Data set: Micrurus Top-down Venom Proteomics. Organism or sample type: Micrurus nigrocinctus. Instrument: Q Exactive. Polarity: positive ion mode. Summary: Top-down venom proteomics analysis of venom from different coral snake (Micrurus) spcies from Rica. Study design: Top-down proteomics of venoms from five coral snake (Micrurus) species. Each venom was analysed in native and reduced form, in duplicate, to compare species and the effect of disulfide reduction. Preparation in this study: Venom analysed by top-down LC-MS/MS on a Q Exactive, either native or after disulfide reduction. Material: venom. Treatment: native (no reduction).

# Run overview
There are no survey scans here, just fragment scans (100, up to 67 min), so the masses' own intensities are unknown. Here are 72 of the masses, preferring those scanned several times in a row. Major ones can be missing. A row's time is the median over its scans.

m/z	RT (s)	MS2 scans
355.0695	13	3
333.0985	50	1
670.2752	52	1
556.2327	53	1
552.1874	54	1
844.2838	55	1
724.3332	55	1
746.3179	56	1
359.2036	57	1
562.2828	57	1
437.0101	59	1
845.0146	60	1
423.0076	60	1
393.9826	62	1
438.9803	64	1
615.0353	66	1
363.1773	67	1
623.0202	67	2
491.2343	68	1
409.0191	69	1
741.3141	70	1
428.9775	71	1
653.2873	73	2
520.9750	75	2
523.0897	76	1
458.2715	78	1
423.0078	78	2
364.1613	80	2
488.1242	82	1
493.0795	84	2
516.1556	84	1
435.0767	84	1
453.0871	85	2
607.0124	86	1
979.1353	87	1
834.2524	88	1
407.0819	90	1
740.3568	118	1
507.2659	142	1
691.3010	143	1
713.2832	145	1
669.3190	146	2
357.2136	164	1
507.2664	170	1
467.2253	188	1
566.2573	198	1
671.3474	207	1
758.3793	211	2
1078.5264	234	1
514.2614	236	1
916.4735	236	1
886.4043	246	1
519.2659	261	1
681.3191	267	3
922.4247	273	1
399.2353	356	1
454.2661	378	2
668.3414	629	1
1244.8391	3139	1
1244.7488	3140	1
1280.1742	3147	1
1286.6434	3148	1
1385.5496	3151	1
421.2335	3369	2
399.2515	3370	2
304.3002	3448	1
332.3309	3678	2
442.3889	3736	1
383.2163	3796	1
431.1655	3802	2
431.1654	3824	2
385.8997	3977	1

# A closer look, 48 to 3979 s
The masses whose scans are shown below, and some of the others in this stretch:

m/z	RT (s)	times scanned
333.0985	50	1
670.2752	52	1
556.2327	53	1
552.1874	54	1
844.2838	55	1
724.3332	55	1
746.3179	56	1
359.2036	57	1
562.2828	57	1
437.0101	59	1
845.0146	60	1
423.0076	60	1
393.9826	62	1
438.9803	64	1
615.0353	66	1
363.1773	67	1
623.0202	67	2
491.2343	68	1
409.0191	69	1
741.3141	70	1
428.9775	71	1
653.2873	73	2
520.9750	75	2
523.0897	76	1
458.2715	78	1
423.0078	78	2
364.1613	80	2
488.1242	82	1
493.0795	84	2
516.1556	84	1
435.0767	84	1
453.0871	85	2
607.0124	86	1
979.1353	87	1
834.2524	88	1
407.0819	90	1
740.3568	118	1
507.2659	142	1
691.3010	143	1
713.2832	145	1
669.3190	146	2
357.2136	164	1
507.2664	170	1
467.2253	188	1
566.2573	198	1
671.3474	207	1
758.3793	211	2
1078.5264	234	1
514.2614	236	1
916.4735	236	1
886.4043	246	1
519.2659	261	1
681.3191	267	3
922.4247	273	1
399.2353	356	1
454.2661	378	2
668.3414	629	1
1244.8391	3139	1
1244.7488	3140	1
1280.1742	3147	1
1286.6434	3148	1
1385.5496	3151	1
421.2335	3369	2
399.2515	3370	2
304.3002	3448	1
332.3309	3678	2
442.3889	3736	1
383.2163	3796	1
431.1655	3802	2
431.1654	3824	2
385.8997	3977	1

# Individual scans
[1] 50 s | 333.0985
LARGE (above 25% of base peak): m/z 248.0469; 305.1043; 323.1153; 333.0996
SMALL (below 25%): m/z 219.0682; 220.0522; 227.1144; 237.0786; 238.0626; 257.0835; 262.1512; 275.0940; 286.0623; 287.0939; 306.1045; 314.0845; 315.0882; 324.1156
Precursor loses CO to 305.1043, CH2O2 to 287.0939. No confident formula. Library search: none.

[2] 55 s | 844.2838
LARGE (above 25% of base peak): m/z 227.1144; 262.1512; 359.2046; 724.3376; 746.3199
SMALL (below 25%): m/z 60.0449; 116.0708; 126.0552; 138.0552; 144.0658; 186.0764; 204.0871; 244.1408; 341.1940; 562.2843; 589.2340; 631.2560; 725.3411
Fragments with one fitting formula: 144.0658 C6H10NO3+, 138.0552 C7H8NO2+, 126.0552 C6H8NO2+, 116.0708 C5H10NO2+, 60.0449 C2H6NO+. No confident formula. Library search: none.

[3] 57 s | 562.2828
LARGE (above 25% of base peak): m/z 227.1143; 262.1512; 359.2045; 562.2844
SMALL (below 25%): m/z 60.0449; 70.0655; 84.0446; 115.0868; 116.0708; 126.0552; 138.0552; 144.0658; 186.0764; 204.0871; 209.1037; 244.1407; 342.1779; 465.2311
Ion C22H40N7O10+, likely [M+H]+ of C22H39N7O10; structure open. Estimated probability 1.00.
Chance of each structure for C22H39N7O10 [M+H]+:
- CC(=O)NC1C(OCC(N)C(=O)NC(CCCNC(=N)N)C(=O)N2CCCC2C(=O)O)OC(CO)C(O)C1O (in silico) (18%)
- something else (82%)
Peak assignments:
- 562.2844 C22H40N7O10+ precursor
- 465.2311 C17H33N6O9+ (C5H7NO lost)
- 359.2045 C14H27N6O5+
- 342.1779 C14H24N5O5+
- 262.1512 C9H20N5O4+
- 244.1407 C9H18N5O3+
- 227.1143 C9H15N4O3+
- 209.1037 C9H13N4O2+
- 204.0871 C8H14NO5+
- 186.0764 C8H12NO4+
- 144.0658 C6H10NO3+
- 138.0552 C7H8NO2+
- 126.0552 C6H8NO2+
- 116.0708 C5H10NO2+
- 115.0868 C5H11N2O+
- 84.0446 C4H6NO+
- 70.0655 C4H8N+
- 60.0449 C2H6NO+

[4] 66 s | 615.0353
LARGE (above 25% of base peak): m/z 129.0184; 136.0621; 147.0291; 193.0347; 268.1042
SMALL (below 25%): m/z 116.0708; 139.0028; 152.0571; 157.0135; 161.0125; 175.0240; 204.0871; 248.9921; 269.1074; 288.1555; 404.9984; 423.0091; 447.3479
Fragments with one fitting formula: 157.0135 C6H5O5+, 147.0291 C5H7O5+, 136.0621 C5H6N5+, 129.0184 C5H5O4+, 116.0708 C5H10NO2+. No confident formula. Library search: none.

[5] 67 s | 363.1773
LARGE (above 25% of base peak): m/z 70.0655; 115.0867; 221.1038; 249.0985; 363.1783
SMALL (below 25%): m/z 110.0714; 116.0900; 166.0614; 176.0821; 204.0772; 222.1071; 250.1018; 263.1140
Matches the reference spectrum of Thyrotropin releasing hormone. Formula C16H22N6O4, ion [M+H]+, structure N=C(O)C1CCCN1C(=O)C(Cc1cnc[nH]1)N=C(O)C1CCC(O)=N1. No standard was run, so an isomer is possible.
Peak assignments:
- 363.1783 C16H23N6O4+ precursor
- 263.1140 C12H15N4O3+
- 249.0985 C11H13N4O3+ (piece *C(=O)C(Cc1cnc[nH]1)N=C(O)C1CCC(O)=N1)
- 221.1038 C10H13N4O2+ (piece *C(Cc1cnc[nH]1)N=C(O)C1CCC(O)=N1)
- 204.0772 C10H10N3O2+
- 176.0821 C9H10N3O+
- 166.0614 C7H8N3O2+
- 115.0867 C5H11N2O+ (piece *N1CCCC1C(=N)O)
- 110.0714 C5H8N3+ histidine immonium
- 70.0655 C4H8N+ pyrrolinium (proline/pyrrolidine immonium)

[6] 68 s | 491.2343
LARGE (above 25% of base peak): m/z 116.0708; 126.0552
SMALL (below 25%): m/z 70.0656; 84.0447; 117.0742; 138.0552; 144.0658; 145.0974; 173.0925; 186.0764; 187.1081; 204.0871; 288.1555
Ion C20H35N4O10+, likely [M+H]+ of C20H34N4O10; structure open. Estimated probability 1.00.
Chance of each structure for C20H34N4O10 [M+H]+:
- CC(=O)NC1C(OC(C)C(N)C(=O)NC(C)C(=O)N2CCCC2C(=O)O)OC(CO)C(O)C1O (in silico) (18%)
- something else (82%)
Peak assignments:
- 288.1555 C12H22N3O5+
- 204.0871 C8H14NO5+
- 186.0764 C8H12NO4+
- 173.0925 C7H13N2O3+
- 145.0974 C6H13N2O2+
- 144.0658 C6H10NO3+
- 138.0552 C7H8NO2+
- 126.0552 C6H8NO2+
- 116.0708 C5H10NO2+
- 84.0447 C4H6NO+
- 70.0656 C4H8N+

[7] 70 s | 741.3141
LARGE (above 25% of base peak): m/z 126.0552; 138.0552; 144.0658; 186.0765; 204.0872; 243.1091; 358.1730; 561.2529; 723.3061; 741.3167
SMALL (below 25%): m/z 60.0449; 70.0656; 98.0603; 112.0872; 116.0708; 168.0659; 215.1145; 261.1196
Precursor loses H2O to 723.3061, C6H12O6 to 561.2529. Fragments with one fitting formula: 168.0659 C8H10NO3+, 144.0658 C6H10NO3+, 138.0552 C7H8NO2+, 126.0552 C6H8NO2+, 116.0708 C5H10NO2+, 112.0872 C5H10N3+, 98.0603 C5H8NO+, 70.0656 C4H8N+, 60.0449 C2H6NO+. No confident formula. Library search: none.

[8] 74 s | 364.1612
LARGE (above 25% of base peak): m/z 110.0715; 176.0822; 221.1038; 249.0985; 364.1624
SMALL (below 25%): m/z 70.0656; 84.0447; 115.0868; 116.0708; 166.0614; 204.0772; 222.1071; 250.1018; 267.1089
[M+H]+, C16H21N5O5, O=C1CCC(C(=O)NC(Cc2cnc[nH]2)C(=O)N2CCCC2C(=O)O)N1, Pglu-his-pro [level 2].
Peak assignments:
- 364.1624 C16H22N5O5+ precursor
- 267.1089 C11H15N4O4+ (C5H7NO lost)
- 249.0985 C11H13N4O3+
- 221.1038 C10H13N4O2+ (piece *C(Cc1cnc[nH]1)NC(=O)C1CCC(=O)N1)
- 204.0772 C10H10N3O2+
- 176.0822 C9H10N3O+
- 166.0614 C7H8N3O2+
- 116.0708 C5H10NO2+
- 110.0715 C5H8N3+ histidine immonium
- 84.0447 C4H6NO+ (piece *C1CCC(=O)N1)
- 70.0656 C4H8N+ pyrrolinium (proline/pyrrolidine immonium)

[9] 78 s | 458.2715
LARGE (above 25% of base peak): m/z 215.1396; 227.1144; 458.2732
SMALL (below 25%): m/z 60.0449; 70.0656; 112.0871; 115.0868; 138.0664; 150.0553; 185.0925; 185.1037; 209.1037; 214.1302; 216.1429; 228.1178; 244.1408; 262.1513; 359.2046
Ion C19H36N7O6+, likely [M+H]+ of C19H35N7O6; structure open. Estimated probability 0.96.
Chance of each structure for C19H35N7O6 [M+H]+:
- CC(C)C(NC(=O)C1CCCN1C(=O)C(CCCNC(=N)N)NC(=O)C(N)CO)C(=O)O (in silico) (20%)
- something else (80%)
Peak assignments:
- 458.2732 C19H36N7O6+ precursor
- 359.2046 C14H27N6O5+ (C5H9NO lost)
- 262.1513 C9H20N5O4+
- 244.1408 C9H18N5O3+
- 227.1144 C9H15N4O3+
- 215.1396 C10H19N2O3+
- 209.1037 C9H13N4O2+
- 185.0925 C8H13N2O3+
- 138.0664 C6H8N3O+
- 115.0868 C5H11N2O+
- 112.0871 C5H10N3+
- 70.0656 C4H8N+
- 60.0449 C2H6NO+

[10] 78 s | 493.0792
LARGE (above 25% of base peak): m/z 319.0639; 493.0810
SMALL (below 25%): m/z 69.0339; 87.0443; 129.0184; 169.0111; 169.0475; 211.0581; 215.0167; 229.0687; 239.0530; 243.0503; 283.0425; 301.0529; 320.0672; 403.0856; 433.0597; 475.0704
Ion C16H22NaO16+, likely [M+Na]+ of C16H22O16; structure open. Estimated probability 0.98.
Chance of each structure for C16H22O16 [M+Na]+:
- O=C(O)CC(O)(CC(=O)OCC(O)C(O)COC(=O)CC(O)(CC(=O)O)C(=O)O)C(=O)O (in silico) (18%)
- O=C(O)CC(O)(CC(=O)OCC(O)C(CO)OC(=O)CC(O)(CC(=O)O)C(=O)O)C(=O)O (in silico) (3%)
- something else (79%)
Peak assignments:
- 493.0810 C16H22NaO16+ precursor
- 475.0704 C16H20NaO15+ (H2O lost)
- 433.0597 C14H18NaO14+ (C2H4O2 lost)
- 403.0856 C14H20NaO12+ (C2H2O4 lost)
- 319.0639 C10H16NaO10+
- 301.0529 C10H14NaO9+
- 283.0425 C10H12NaO8+
- 243.0503 C10H11O7+
- 239.0530 C9H12NaO6+
- 229.0687 C8H14NaO6+
- 215.0167 C6H8NaO7+
- 211.0581 C8H12NaO5+
- 169.0475 C6H10NaO4+
- 169.0111 C5H6NaO5+
- 129.0184 C5H5O4+
- 87.0443 C4H7O2+
- 69.0339 C4H5O+

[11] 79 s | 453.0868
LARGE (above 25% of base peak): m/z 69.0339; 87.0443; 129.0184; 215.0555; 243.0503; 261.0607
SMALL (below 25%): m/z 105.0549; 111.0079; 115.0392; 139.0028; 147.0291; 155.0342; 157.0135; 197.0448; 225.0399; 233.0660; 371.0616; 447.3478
Tentative composition C16H21O15+. Estimated probability 0.81.
Peak assignments:
- 371.0616 C15H15O11+
- 261.0607 C10H13O8+
- 243.0503 C10H11O7+
- 233.0660 C9H13O7+
- 225.0399 C10H9O6+
- 215.0555 C9H11O6+
- 197.0448 C9H9O5+
- 157.0135 C6H5O5+
- 155.0342 C7H7O4+
- 147.0291 C5H7O5+
- 129.0184 C5H5O4+
- 115.0392 C5H7O3+
- 111.0079 C5H3O3+
- 105.0549 C4H9O3+
- 87.0443 C4H7O2+
- 69.0339 C4H5O+

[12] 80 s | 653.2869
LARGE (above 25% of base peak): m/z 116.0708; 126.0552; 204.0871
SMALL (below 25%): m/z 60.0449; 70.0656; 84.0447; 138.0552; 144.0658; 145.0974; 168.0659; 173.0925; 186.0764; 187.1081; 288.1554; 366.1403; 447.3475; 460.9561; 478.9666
Ion C26H45N4O15+, likely [M+H]+ of C26H44N4O15; structure open. Estimated probability 0.97.
Chance of each structure for C26H44N4O15 [M+H]+:
- CC(=O)NC1C(OC(C)C(N)C(=O)NC(C)C(=O)N2CCCC2C(=O)O)OC(CO)C(O)C1OC1OC(CO)C(O)C(O)C1O (in silico) (18%)
- something else (82%)
Peak assignments:
- 366.1403 C14H24NO10+
- 288.1554 C12H22N3O5+
- 204.0871 C8H14NO5+
- 187.1081 C8H15N2O3+
- 186.0764 C8H12NO4+
- 173.0925 C7H13N2O3+
- 168.0659 C8H10NO3+
- 145.0974 C6H13N2O2+
- 144.0658 C6H10NO3+
- 138.0552 C7H8NO2+
- 126.0552 C6H8NO2+
- 116.0708 C5H10NO2+
- 84.0447 C4H6NO+
- 70.0656 C4H8N+

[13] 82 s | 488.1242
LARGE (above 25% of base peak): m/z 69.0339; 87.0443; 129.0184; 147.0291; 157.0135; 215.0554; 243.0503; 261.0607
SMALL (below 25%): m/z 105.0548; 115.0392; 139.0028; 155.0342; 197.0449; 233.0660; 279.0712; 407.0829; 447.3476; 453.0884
Comes out with scan 10, and together they fit one molecule, C16H22O16, as [M+Na]+ there and [M+NH4]+ here. So this ion is probably C16H26NO16+.
Peak assignments:
- 453.0884 C16H21O15+ (H2O + NH3 lost)
- 407.0829 C15H19O13+
- 279.0712 C10H15O9+
- 261.0607 C10H13O8+
- 243.0503 C10H11O7+
- 233.0660 C9H13O7+
- 215.0554 C9H11O6+
- 197.0449 C9H9O5+
- 157.0135 C6H5O5+
- 155.0342 C7H7O4+
- 147.0291 C5H7O5+
- 129.0184 C5H5O4+
- 115.0392 C5H7O3+
- 105.0548 C4H9O3+
- 87.0443 C4H7O2+
- 69.0339 C4H5O+

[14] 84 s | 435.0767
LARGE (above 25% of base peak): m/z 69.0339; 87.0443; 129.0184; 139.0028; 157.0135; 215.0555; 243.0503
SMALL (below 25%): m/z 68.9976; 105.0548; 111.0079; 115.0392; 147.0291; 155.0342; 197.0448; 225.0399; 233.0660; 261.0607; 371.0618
Tentative composition C16H19O14+. Estimated probability 0.74.
Peak assignments:
- 371.0618 C15H15O11+ (CH2O2 + H2O lost)
- 261.0607 C10H13O8+
- 243.0503 C10H11O7+
- 233.0660 C9H13O7+
- 225.0399 C10H9O6+
- 215.0555 C9H11O6+
- 197.0448 C9H9O5+
- 157.0135 C6H5O5+
- 155.0342 C7H7O4+
- 147.0291 C5H7O5+
- 129.0184 C5H5O4+
- 115.0392 C5H7O3+
- 111.0079 C5H3O3+
- 105.0548 C4H9O3+
- 87.0443 C4H7O2+
- 69.0339 C4H5O+
- 68.9976 C3HO2+

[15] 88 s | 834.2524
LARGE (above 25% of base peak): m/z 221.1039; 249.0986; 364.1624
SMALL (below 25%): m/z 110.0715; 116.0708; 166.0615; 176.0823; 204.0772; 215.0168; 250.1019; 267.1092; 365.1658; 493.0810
Fragments with one fitting formula: 116.0708 C5H10NO2+, 110.0715 C5H8N3+. No confident formula. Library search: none.

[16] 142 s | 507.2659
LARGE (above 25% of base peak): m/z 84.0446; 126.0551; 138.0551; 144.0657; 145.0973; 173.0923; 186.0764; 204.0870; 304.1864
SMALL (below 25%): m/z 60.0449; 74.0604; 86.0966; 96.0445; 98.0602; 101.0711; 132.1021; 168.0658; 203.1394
Ion C21H39N4O10+, likely [M+H]+ of C21H38N4O10; structure open. Estimated probability 1.00.
Peak assignments:
- 304.1864 C13H26N3O5+
- 204.0870 C8H14NO5+
- 203.1394 C9H19N2O3+
- 186.0764 C8H12NO4+
- 173.0923 C7H13N2O3+
- 168.0658 C8H10NO3+
- 145.0973 C6H13N2O2+
- 144.0657 C6H10NO3+
- 138.0551 C7H8NO2+
- 132.1021 C6H14NO2+
- 126.0551 C6H8NO2+
- 101.0711 C4H9N2O+
- 98.0602 C5H8NO+
- 96.0445 C5H6NO+
- 86.0966 C5H12N+
- 84.0446 C4H6NO+
- 74.0604 C3H8NO+
- 60.0449 C2H6NO+

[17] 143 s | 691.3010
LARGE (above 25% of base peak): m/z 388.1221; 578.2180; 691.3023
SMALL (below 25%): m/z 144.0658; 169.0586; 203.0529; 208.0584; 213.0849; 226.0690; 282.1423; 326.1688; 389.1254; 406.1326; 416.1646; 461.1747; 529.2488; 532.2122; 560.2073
Precursor loses C6H10O5 to 529.2488. Fragments with one fitting formula: 144.0658 C6H10NO3+. Tentative formulas, best first: C41H43N2O8+, score 0.09. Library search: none.

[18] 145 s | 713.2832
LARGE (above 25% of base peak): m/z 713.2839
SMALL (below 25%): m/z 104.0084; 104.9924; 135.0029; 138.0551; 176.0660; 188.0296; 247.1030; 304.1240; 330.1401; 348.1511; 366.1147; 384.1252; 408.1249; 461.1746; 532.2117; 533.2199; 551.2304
Precursor loses C6H10O5 to 551.2304, C6H12O6 to 533.2199. Fragments with one fitting formula: 138.0551 C7H8NO2+. No confident formula. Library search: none.

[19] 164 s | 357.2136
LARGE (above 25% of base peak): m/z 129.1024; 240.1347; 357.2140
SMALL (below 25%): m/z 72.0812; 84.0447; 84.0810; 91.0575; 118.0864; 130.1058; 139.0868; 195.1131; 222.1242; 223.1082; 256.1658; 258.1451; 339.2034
The ion is C16H29N4O5+. Estimated probability 0.97.
Chance of each structure:
- Glu-Lys-Val, CC(C)C(NC(=O)C(CCCCN)NC(=O)C(N)CCC(=O)O)C(=O)O as [M+H-H2O]+ (17%)
- CC(C)C(NC(=O)C(CCCCN)NC(=O)C1CCC(=O)N1)C(=O)O as [M+H]+ (in silico) (11%)
- something else (72%)
Peak assignments:
- 357.2140 C16H29N4O5+ precursor
- 258.1451 C11H20N3O4+ (C5H9NO lost)
- 240.1347 C11H18N3O3+
- 223.1082 C11H15N2O3+
- 222.1242 C11H16N3O2+
- 129.1024 C6H13N2O+
- 84.0810 C5H10N+
- 72.0812 C4H10N+

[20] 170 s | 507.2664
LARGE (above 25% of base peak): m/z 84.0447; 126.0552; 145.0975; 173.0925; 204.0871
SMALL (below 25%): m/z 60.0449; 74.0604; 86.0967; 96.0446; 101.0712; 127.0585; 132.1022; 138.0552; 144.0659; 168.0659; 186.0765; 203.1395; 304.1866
Ion C21H39N4O10+, likely [M+H]+ of C21H38N4O10; structure open. Estimated probability 1.00.
Peak assignments:
- 304.1866 C13H26N3O5+
- 204.0871 C8H14NO5+
- 203.1395 C9H19N2O3+
- 186.0765 C8H12NO4+
- 173.0925 C7H13N2O3+
- 168.0659 C8H10NO3+
- 145.0975 C6H13N2O2+
- 144.0659 C6H10NO3+
- 138.0552 C7H8NO2+
- 132.1022 C6H14NO2+
- 126.0552 C6H8NO2+
- 101.0712 C4H9N2O+
- 86.0967 C5H12N+
- 84.0447 C4H6NO+
- 74.0604 C3H8NO+
- 60.0449 C2H6NO+

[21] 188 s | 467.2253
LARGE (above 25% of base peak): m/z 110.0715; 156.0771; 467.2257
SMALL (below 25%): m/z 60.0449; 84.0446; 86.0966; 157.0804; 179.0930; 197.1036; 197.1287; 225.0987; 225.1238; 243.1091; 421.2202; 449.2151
Fragments with one fitting formula: 156.0771 C6H10N3O2+, 110.0715 C5H8N3+, 86.0966 C5H12N+, 60.0449 C2H6NO+. Tentative formulas, best first: C20H31N6O7+, score 0.41. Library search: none.

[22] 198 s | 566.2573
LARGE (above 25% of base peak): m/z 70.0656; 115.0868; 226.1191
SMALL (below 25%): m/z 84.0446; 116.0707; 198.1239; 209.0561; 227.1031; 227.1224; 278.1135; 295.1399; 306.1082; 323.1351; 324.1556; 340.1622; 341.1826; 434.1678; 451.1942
Ion C24H36N7O9+, likely [M+H]+ of C24H35N7O9; structure open. Estimated probability 0.99.
Chance of each structure for C24H35N7O9 [M+H]+:
- NC(=O)CCC(NC(=O)C1CCCN1C(=O)C(CC(N)=O)NC(=O)C1CCC(=O)N1)C(=O)N1CCCC1C(=O)O (in silico) (16%)
- something else (84%)
Peak assignments:
- 451.1942 C19H27N6O7+
- 434.1678 C19H24N5O7+
- 341.1826 C15H25N4O5+
- 340.1622 C14H22N5O5+
- 324.1556 C15H22N3O5+
- 306.1082 C14H16N3O5+
- 278.1135 C13H16N3O4+
- 226.1191 C10H16N3O3+
- 209.0561 C9H9N2O4+
- 198.1239 C9H16N3O2+
- 115.0868 C5H11N2O+
- 70.0656 C4H8N+

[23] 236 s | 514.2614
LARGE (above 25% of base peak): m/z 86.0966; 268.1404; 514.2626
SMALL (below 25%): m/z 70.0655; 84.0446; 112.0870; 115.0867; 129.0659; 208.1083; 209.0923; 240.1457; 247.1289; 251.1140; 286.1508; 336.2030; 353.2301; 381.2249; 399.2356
Ion C21H36N7O8+, likely [M+H]+ of C21H35N7O8; structure open. Estimated probability 0.99.
Peak assignments:
- 514.2626 C21H36N7O8+ precursor
- 399.2356 C17H31N6O5+
- 353.2301 C16H29N6O3+
- 251.1140 C11H15N4O3+
- 247.1289 C10H19N2O5+
- 240.1457 C10H18N5O2+
- 209.0923 C10H13N2O3+
- 208.1083 C10H14N3O2+
- 129.0659 C5H9N2O2+
- 115.0867 C5H11N2O+
- 112.0870 C5H10N3+
- 86.0966 C5H12N+
- 84.0446 C4H6NO+
- 70.0655 C4H8N+

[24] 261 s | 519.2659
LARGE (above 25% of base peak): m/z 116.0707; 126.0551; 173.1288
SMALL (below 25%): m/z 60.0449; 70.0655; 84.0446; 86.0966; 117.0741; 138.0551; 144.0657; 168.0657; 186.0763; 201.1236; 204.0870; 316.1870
Ion C22H39N4O10+, likely [M+H]+ of C22H38N4O10; structure open. Estimated probability 1.00.
Peak assignments:
- 316.1870 C14H26N3O5+
- 204.0870 C8H14NO5+
- 201.1236 C9H17N2O3+
- 186.0763 C8H12NO4+
- 173.1288 C8H17N2O2+
- 144.0657 C6H10NO3+
- 138.0551 C7H8NO2+
- 126.0551 C6H8NO2+
- 116.0707 C5H10NO2+
- 84.0446 C4H6NO+
- 70.0655 C4H8N+

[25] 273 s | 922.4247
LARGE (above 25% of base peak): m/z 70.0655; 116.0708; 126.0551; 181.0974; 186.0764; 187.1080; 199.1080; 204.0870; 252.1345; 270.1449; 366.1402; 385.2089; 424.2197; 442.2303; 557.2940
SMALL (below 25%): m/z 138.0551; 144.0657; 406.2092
Fragments with one fitting formula: 144.0657 C6H10NO3+, 138.0551 C7H8NO2+, 126.0551 C6H8NO2+, 116.0708 C5H10NO2+, 70.0655 C4H8N+. No confident formula. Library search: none.

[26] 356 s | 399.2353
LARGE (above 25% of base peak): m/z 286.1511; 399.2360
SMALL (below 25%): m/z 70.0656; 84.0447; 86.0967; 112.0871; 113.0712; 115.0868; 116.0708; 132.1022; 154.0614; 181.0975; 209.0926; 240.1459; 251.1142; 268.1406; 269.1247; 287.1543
Reads as magnesium adduct ion (MgC18H35N2O6+). Estimated probability 0.51.

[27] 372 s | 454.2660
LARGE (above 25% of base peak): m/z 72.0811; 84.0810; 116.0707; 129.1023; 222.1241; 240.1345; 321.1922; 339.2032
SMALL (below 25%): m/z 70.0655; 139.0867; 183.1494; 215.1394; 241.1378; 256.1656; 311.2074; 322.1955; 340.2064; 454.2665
Ion C21H36N5O6+, likely [M+H]+ of C21H35N5O6; structure open. Estimated probability 0.98.
Chance of each structure for C21H35N5O6 [M+H]+:
- CC(C)C(NC(=O)C(CCCCN)NC(=O)C1CCC(=O)N1)C(=O)N1CCCC1C(=O)O (in silico) (21%)
- something else (79%)
Peak assignments:
- 454.2665 C21H36N5O6+ precursor
- 339.2032 C16H27N4O4+
- 321.1922 C16H25N4O3+
- 311.2074 C15H27N4O3+
- 256.1656 C12H22N3O3+
- 240.1345 C11H18N3O3+
- 222.1241 C11H16N3O2+
- 215.1394 C10H19N2O3+
- 183.1494 C10H19N2O+
- 139.0867 C7H11N2O+
- 129.1023 C6H13N2O+
- 116.0707 C5H10NO2+
- 84.0810 C5H10N+
- 72.0811 C4H10N+
- 70.0655 C4H8N+

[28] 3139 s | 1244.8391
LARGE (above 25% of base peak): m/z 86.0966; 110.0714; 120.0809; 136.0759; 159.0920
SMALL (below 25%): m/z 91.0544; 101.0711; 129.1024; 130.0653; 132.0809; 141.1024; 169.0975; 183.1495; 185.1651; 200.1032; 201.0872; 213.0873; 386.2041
Fragments with one fitting formula: 169.0975 C8H13N2O2+, 159.0920 C10H11N2+, 141.1024 C7H13N2O+, 136.0759 C8H10NO+, 132.0809 C9H10N+, 130.0653 C9H8N+, 129.1024 C6H13N2O+, 120.0809 C8H10N+, 110.0714 C5H8N3+, 101.0711 C4H9N2O+, 91.0544 C7H7+, 86.0966 C5H12N+. No confident formula. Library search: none.

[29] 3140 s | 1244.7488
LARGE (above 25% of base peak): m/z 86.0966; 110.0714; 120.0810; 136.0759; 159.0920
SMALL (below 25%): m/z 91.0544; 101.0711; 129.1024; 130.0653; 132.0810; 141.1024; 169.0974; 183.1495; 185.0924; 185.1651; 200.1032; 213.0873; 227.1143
Fragments with one fitting formula: 169.0974 C8H13N2O2+, 159.0920 C10H11N2+, 141.1024 C7H13N2O+, 136.0759 C8H10NO+, 132.0810 C9H10N+, 130.0653 C9H8N+, 129.1024 C6H13N2O+, 120.0810 C8H10N+, 110.0714 C5H8N3+, 101.0711 C4H9N2O+, 91.0544 C7H7+, 86.0966 C5H12N+. No confident formula. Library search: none.

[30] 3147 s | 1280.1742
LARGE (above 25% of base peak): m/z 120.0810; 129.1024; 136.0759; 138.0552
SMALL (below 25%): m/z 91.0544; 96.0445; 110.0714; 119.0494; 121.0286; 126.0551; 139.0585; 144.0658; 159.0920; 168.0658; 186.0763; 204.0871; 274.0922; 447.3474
Fragments with one fitting formula: 168.0658 C8H10NO3+, 159.0920 C10H11N2+, 144.0658 C6H10NO3+, 138.0552 C7H8NO2+, 136.0759 C8H10NO+, 129.1024 C6H13N2O+, 126.0551 C6H8NO2+, 120.0810 C8H10N+, 110.0714 C5H8N3+, 96.0445 C5H6NO+, 91.0544 C7H7+. No confident formula. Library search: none.

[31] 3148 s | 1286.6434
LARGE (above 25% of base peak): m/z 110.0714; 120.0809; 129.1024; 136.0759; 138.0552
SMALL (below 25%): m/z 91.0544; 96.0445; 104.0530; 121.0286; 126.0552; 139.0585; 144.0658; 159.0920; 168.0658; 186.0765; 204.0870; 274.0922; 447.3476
Fragments with one fitting formula: 168.0658 C8H10NO3+, 159.0920 C10H11N2+, 144.0658 C6H10NO3+, 138.0552 C7H8NO2+, 136.0759 C8H10NO+, 129.1024 C6H13N2O+, 126.0552 C6H8NO2+, 120.0809 C8H10N+, 110.0714 C5H8N3+, 96.0445 C5H6NO+, 91.0544 C7H7+. No confident formula. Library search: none.

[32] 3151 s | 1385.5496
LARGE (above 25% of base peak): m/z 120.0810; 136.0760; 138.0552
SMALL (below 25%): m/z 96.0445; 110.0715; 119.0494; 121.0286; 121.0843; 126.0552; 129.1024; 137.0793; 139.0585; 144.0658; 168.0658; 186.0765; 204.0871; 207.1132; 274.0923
Fragments with one fitting formula: 168.0658 C8H10NO3+, 144.0658 C6H10NO3+, 138.0552 C7H8NO2+, 136.0760 C8H10NO+, 129.1024 C6H13N2O+, 126.0552 C6H8NO2+, 120.0810 C8H10N+, 110.0715 C5H8N3+, 96.0445 C5H6NO+. No confident formula. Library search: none.

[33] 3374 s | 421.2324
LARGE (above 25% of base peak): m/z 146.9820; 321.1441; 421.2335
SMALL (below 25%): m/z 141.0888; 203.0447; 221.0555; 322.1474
Ion C18H39NaO7P+, likely [M+Na]+ of C18H39O7P; structure open. Estimated probability 1.00.
Chance of each structure for C18H39O7P [M+Na]+:
- Tri(butoxyethyl)phosphate, CCCCOCCOP(=O)(OCCOCCCC)OCCOCCCC (17%)
- something else (83%)
Peak assignments:
- 421.2335 C18H39NaO7P+ precursor
- 321.1441 C12H27NaO6P+
- 221.0555 C6H15NaO5P+
- 203.0447 C6H13NaO4P+
- 146.9820 C2H5NaO4P+
- 141.0888 C6H14NaO2+

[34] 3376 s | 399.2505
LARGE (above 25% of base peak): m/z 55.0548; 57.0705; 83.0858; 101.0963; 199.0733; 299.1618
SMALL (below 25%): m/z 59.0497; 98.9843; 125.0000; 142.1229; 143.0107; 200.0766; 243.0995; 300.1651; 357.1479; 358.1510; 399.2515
Elutes with scan 33, and the two masses fit one molecule, C18H39O7P, as [M+Na]+ there and [M+H]+ here. C18H39O7P, seen as [M+H]+; assigned to Tri(butoxyethyl)phosphate, CCCCOCCOP(=O)(OCCOCCCC)OCCOCCCC. Estimated probability 0.97.
Chance of each structure for C18H39O7P [M+H]+:
- Tri(butoxyethyl)phosphate, CCCCOCCOP(=O)(OCCOCCCC)OCCOCCCC (97%)
- something else (3%)
Peak assignments:
- 399.2515 C18H40O7P+ precursor
- 299.1618 C12H28O6P+ (piece *OP(=O)(OCCOCCCC)OCCOCCCC)
- 199.0733 C6H16O5P+
- 143.0107 C2H8O5P+
- 125.0000 C2H6O4P+
- 101.0963 C6H13O+ (piece *CCOCCCC)
- 98.9843 H4O4P+
- 83.0858 C6H11+
- 59.0497 C3H7O+
- 57.0705 C4H9+ (piece *CCCC)
- 55.0548 C4H7+

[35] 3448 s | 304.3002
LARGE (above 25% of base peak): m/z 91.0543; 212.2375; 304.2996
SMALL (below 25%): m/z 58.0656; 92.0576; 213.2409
[M]+ of C21H38N: Benzododecinium, CCCCCCCCCCCC[N+](C)(C)Cc1ccccc1, or an isomer much like it. Estimated probability 0.97.
Peak assignments:
- 304.2996 C21H38N+ precursor
- 212.2375 C14H30N+ (C7H8 lost)
- 91.0543 C7H7+
- 58.0656 C3H8N+

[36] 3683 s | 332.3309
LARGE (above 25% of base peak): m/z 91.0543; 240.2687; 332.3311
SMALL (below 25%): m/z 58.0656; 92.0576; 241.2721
[M]+ of C23H42N: Benzyl-dimethyl-tetradecylammonium, CCCCCCCCCCCCCC[N+](C)(C)Cc1ccccc1, or an isomer much like it. Estimated probability 0.97. Class: Benzene and substituted derivatives.
Peak assignments:
- 332.3311 C23H42N+ precursor
- 240.2687 C16H34N+ (C7H8 lost)
- 91.0543 C7H7+
- 58.0656 C3H8N+

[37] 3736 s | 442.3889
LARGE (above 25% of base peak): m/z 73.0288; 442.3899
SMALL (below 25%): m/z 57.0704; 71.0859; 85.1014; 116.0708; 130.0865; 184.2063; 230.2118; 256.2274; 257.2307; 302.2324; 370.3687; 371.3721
The ion is C26H52NO4+. Estimated probability 0.90.
Peak assignments:
- 442.3899 C26H52NO4+ precursor
- 370.3687 C23H48NO2+ (C3H4O2 lost)
- 302.2324 C16H32NO4+
- 256.2274 C15H30NO2+
- 184.2063 C12H26N+
- 116.0708 C5H10NO2+
- 85.1014 C6H13+
- 73.0288 C3H5O2+
- 71.0859 C5H11+
- 57.0704 C4H9+

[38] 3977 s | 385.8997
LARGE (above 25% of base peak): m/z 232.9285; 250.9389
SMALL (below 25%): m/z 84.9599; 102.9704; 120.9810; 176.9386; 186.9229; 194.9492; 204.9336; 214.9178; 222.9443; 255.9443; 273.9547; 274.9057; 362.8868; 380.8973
Likely inorganic or metal-containing ion. Estimated probability 0.80.

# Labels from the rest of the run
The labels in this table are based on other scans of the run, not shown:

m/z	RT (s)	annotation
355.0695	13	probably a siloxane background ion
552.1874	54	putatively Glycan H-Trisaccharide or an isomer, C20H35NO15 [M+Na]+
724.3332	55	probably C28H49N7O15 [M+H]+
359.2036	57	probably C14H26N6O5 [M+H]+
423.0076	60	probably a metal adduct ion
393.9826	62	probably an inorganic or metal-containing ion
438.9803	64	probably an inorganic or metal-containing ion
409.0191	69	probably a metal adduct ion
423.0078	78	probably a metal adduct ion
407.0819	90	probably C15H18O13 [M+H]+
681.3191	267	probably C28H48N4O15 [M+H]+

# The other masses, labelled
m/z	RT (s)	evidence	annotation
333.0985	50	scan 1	unknown
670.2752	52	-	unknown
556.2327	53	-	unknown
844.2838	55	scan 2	unknown
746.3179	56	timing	probably [M+Na]+ of the molecule that gives 724.3332 (C28H49N7O15)
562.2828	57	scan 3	probably C22H39N7O10 [M+H]+
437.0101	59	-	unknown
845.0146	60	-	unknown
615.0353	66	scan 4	unknown
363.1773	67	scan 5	putatively Thyrotropin releasing hormone, C16H22N6O4 [M+H]+
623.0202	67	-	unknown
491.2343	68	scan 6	probably C20H34N4O10 [M+H]+
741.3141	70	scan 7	unknown
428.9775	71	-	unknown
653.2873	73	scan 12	probably C26H44N4O15 [M+H]+
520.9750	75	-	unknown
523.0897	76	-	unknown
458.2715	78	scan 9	probably C19H35N7O6 [M+H]+
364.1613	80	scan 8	putatively Pglu-his-pro, C16H21N5O5 [M+H]+
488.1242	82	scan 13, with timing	probably [M+NH4]+ of the molecule that gives 493.0795 (C16H22O16)
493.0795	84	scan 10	probably C16H22O16 [M+Na]+
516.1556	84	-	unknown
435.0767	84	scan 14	tentatively C16H19O14+
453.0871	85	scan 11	tentatively C16H21O15+
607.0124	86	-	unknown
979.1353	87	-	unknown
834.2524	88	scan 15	unknown
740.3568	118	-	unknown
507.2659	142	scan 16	probably C21H38N4O10 [M+H]+
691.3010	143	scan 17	unknown
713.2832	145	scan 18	unknown
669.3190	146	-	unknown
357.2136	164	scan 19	C16H29N4O5+
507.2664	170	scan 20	probably C21H38N4O10 [M+H]+
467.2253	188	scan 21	unknown
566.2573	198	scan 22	probably C24H35N7O9 [M+H]+
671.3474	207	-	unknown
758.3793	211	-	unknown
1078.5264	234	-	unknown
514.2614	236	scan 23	probably C21H35N7O8 [M+H]+
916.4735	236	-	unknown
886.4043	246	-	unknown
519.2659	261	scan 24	probably C22H38N4O10 [M+H]+
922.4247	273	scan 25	unknown
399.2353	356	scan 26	probably a magnesium adduct ion
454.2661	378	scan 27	probably C21H35N5O6 [M+H]+
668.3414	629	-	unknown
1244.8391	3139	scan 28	unknown
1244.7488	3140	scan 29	unknown
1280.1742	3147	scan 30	unknown
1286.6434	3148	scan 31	unknown
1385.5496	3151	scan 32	unknown
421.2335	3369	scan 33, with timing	probably [M+Na]+ of the molecule that gives 399.2515 (Tri(butoxyethyl)phosphate), usually a lab contaminant
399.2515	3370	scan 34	Tri(butoxyethyl)phosphate, C18H39O7P [M+H]+, usually a lab contaminant
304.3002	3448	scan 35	Benzododecinium or an isomer, C21H38N [M]+, usually a lab contaminant
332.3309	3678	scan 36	Benzyl-dimethyl-tetradecylammonium or an isomer, C23H42N [M]+, usually a lab contaminant
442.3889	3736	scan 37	C26H52NO4+
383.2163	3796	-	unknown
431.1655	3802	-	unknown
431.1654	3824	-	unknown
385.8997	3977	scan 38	probably an inorganic or metal-containing ion

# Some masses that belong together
- At 55 s, 2 masses probably come from one molecule, C28H49N7O15: 724.3332 [M+H]+ and 746.3179 [M+Na]+.
- At 84 s, 2 masses probably come from one molecule, C16H22O16: 493.0795 [M+Na]+ and 488.1242 [M+NH4]+.
- At 3370 s, 2 masses probably come from one molecule, Tri(butoxyethyl)phosphate (C18H39O7P), usually a lab contaminant: 399.2515 [M+H]+ and 421.2335 [M+Na]+.